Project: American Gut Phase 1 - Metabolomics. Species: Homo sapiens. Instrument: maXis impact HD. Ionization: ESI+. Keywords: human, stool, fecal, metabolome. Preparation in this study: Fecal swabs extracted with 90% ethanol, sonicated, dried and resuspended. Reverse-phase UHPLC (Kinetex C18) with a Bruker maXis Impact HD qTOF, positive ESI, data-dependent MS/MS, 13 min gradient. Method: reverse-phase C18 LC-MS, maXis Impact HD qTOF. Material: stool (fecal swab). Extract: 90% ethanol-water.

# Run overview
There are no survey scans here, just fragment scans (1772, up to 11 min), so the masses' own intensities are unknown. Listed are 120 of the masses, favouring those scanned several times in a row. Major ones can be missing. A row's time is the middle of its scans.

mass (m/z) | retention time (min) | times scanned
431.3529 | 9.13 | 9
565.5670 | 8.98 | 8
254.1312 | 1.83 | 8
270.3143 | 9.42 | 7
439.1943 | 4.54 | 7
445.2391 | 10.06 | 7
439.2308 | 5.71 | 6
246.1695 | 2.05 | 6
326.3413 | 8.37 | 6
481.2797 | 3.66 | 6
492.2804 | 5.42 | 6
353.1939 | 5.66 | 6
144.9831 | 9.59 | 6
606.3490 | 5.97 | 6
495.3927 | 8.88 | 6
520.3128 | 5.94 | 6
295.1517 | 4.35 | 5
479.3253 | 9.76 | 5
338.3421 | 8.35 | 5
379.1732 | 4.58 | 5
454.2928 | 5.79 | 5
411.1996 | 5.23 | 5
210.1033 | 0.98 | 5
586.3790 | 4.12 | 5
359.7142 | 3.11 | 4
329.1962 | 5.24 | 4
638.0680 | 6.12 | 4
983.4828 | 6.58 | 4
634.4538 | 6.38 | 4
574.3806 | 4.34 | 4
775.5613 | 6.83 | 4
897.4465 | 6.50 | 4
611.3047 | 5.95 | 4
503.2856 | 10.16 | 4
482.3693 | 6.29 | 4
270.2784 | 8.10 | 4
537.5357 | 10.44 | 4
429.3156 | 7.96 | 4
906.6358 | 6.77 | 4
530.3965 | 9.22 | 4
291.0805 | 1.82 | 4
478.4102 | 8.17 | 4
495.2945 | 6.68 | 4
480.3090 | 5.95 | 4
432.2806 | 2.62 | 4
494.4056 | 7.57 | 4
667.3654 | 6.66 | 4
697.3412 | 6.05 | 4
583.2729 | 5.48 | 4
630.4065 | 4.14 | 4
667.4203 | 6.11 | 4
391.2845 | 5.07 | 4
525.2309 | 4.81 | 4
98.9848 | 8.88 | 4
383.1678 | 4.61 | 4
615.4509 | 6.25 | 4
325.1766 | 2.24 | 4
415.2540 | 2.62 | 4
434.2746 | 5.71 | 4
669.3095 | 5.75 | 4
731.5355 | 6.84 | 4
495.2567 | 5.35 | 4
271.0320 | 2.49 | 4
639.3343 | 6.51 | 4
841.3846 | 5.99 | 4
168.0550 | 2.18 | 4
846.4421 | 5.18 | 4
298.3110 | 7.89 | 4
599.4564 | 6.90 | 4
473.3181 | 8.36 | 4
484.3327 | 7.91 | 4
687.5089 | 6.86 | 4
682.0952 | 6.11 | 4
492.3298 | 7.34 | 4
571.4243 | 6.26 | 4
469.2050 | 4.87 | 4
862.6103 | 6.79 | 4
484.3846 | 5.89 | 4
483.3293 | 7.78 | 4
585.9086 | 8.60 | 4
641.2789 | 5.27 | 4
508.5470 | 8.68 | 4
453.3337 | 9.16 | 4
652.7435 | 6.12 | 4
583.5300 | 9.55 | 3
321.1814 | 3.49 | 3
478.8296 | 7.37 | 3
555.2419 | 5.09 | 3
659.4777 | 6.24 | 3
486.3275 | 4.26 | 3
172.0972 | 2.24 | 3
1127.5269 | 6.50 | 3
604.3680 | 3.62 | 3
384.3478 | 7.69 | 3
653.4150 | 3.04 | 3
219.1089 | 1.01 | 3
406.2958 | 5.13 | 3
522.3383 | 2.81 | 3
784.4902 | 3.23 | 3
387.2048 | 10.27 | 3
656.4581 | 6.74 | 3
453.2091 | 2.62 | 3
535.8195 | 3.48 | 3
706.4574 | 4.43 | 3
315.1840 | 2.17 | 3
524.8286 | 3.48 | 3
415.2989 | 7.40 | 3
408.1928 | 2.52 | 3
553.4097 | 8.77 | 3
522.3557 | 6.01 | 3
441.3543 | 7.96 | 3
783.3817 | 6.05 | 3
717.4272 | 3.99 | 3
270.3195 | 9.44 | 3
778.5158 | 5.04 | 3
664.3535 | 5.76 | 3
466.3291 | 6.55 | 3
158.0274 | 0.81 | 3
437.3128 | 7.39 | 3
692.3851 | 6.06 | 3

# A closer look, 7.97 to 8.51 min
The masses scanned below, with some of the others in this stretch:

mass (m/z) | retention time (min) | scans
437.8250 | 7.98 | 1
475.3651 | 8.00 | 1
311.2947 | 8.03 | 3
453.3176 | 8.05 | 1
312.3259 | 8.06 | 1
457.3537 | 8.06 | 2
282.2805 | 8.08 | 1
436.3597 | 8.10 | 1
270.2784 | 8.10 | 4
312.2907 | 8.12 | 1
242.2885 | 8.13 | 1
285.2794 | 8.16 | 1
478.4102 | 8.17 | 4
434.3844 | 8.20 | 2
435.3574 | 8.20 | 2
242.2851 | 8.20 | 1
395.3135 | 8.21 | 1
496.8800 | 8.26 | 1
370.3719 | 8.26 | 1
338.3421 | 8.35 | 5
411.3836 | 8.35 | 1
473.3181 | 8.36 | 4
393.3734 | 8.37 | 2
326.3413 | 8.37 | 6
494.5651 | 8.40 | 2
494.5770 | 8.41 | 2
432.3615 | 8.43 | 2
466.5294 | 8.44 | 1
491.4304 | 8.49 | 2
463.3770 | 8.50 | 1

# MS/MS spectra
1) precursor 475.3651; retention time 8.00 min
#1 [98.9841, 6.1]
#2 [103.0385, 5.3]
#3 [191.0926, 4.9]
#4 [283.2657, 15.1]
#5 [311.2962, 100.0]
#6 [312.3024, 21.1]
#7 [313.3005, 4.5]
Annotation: Tentative composition C26H51O7+. This scan alone may not settle the call.

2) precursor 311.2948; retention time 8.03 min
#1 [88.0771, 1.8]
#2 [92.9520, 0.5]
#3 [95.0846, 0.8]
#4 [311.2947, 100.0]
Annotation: Tentative composition C20H39O2+.

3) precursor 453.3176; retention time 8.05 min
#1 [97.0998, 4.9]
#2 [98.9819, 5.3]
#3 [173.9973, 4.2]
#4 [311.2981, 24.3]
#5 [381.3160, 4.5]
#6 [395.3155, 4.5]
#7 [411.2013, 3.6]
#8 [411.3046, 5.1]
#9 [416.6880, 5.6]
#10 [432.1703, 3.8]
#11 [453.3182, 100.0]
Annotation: Neutral losses: C2H2O to 411.3046. Tentative composition C24H46NaO6+. This ion alone may not settle the call.

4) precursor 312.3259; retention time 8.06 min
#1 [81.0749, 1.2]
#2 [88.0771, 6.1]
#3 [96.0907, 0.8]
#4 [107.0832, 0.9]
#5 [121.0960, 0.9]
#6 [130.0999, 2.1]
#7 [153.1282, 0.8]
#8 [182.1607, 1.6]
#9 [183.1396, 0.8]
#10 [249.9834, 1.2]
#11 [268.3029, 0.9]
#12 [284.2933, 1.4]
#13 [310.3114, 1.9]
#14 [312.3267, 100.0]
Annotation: Neutral losses: C2H4 to 284.2933. Tentative composition C20H42NO+.

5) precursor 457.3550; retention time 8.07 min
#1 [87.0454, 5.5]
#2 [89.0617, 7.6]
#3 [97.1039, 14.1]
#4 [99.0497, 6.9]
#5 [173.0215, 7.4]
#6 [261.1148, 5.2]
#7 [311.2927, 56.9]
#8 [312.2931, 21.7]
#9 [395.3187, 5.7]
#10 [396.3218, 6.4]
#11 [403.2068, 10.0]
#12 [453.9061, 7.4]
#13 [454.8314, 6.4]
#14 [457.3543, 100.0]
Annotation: Tentative composition C26H49O6+. This scan alone may not settle the call.

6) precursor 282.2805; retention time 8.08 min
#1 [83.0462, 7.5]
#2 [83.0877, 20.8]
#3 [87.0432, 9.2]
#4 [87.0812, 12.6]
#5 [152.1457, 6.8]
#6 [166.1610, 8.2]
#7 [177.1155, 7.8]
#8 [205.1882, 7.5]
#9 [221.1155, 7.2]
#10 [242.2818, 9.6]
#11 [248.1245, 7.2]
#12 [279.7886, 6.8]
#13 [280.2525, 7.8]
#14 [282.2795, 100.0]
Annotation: Tentative composition C18H36NO+. This scan alone may not settle the call.

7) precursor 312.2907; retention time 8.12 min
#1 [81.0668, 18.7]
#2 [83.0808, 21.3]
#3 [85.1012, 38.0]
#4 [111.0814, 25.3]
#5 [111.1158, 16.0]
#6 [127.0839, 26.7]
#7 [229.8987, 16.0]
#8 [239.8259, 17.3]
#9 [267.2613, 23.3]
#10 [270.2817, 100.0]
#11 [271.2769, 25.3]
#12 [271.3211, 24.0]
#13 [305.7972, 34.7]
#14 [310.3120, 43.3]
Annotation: Small ions: 111.1158 C8H15+, 85.1012 C6H13+.

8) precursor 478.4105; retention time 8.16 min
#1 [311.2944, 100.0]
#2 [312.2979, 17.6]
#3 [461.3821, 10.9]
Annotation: Neutral losses: NH3 to 461.3821. Ion formula C26H56NO6+; adduct and structure open. Much of the strong signal is not assigned to this ion.

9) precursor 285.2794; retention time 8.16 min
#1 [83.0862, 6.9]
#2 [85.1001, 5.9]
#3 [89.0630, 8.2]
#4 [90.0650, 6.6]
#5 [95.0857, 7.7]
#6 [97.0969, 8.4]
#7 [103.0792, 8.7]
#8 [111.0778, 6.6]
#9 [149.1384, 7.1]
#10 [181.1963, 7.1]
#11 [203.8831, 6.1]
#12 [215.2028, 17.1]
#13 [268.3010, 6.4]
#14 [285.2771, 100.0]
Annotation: Ion formula C18H37O2+; adduct and structure open.

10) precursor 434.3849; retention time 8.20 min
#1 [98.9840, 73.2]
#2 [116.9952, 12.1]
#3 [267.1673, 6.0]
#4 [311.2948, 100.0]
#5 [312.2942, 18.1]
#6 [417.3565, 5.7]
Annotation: Ion formula C24H52NO5+; adduct and structure open. Much of the strong signal is not assigned to this ion.

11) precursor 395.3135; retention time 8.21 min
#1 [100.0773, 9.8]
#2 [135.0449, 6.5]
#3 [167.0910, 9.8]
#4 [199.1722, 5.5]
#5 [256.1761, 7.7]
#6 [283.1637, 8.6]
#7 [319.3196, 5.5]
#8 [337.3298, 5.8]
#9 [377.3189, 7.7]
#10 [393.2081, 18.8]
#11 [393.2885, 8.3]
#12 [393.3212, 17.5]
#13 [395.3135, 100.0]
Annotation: Tentative composition C24H43O4+. This scan alone may not settle the call.

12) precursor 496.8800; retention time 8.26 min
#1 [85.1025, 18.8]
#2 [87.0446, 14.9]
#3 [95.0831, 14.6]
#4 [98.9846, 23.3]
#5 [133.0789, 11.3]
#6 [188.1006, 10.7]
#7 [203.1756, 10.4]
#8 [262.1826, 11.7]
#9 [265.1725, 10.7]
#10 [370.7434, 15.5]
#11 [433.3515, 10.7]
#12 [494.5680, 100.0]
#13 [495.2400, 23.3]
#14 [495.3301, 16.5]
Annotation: Small ions: 87.0446 C4H7O2+.

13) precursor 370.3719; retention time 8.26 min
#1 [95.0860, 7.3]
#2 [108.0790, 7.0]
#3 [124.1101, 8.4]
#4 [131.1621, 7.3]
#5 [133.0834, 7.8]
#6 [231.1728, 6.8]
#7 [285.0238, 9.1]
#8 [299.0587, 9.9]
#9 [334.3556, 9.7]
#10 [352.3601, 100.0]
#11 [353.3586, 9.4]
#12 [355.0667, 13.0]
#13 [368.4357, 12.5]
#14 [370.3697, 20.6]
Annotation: Neutral losses: H2O to 352.3601. Small ions: 95.0860 C7H11+.

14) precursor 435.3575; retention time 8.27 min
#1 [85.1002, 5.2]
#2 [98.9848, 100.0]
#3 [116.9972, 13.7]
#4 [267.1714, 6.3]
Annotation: C24H52O4P+; most likely C24H51O4P as [M+H]+. No structure assigned. Confidence 0.76.
Ranked candidates for C24H51O4P [M+H]+:
  didodecyl hydrogen phosphate, CCCCCCCCCCCCOP(=O)(O)OCCCCCCCCCCCC: 29%
  dodecyl dihexyl phosphate, CCCCCCCCCCCCOP(=O)(OCCCCCC)OCCCCCC: 10%
  Tris(2-ethylhexyl)phosphate, CCCCC(CC)COP(=O)(OCC(CC)CCCC)OCC(CC)CCCC: 5%
  bis(2-butyloctyl) hydrogen phosphate, CCCCCCC(CCCC)COP(=O)(O)OCC(CCCC)CCCCCC: 4%
  trioctyl phosphate, CCCCCCCCOP(=O)(OCCCCCCCC)OCCCCCCCC: 3%
  something else: 49%

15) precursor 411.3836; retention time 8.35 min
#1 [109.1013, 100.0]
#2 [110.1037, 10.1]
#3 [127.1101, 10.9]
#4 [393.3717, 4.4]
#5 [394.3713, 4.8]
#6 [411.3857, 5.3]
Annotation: Tentative composition C26H51O3+. This scan alone may not settle the call. Confidence 0.84.

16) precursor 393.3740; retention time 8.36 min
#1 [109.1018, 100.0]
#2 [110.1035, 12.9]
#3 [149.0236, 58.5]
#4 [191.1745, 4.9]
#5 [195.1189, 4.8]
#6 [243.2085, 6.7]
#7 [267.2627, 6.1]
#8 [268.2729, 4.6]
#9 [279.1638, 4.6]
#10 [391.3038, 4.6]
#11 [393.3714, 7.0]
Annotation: Tentative composition C26H49O2+. This scan alone may not settle the call. Confidence 0.89.

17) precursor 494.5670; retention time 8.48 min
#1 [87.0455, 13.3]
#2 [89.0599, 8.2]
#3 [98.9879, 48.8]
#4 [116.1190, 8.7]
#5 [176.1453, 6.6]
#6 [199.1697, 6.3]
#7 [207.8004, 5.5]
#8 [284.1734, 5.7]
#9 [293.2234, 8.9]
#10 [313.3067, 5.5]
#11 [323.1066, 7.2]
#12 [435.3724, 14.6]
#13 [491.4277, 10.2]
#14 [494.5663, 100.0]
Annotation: Small ions: 89.0599 C4H9O2+.

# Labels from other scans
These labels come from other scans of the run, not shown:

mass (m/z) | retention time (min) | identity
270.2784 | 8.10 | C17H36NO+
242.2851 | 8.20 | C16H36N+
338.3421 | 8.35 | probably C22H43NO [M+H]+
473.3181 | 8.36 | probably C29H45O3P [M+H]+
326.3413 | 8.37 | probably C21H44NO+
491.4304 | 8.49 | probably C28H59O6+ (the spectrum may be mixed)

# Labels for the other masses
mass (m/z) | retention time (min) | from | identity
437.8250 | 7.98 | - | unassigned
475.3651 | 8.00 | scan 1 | tentatively C26H51O7+
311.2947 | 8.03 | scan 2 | tentatively C20H39O2+
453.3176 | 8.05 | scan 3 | tentatively C24H46NaO6+
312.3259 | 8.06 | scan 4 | tentatively C20H42NO+
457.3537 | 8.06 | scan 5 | tentatively C26H49O6+
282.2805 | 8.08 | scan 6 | tentatively C18H36NO+
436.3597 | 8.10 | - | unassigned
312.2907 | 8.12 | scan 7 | unassigned
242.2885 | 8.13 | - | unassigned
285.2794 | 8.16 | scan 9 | probably C18H37O2+
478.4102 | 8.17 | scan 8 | probably C26H56NO6+ (the spectrum may be mixed)
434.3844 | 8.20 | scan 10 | probably C24H52NO5+ (the spectrum may be mixed)
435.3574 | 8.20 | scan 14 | probably C24H51O4P [M+H]+
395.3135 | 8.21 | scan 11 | tentatively C24H43O4+
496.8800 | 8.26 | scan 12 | unassigned
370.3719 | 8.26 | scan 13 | unassigned
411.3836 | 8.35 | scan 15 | tentatively C26H51O3+
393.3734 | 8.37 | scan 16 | tentatively C26H49O2+
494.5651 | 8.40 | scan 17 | unassigned
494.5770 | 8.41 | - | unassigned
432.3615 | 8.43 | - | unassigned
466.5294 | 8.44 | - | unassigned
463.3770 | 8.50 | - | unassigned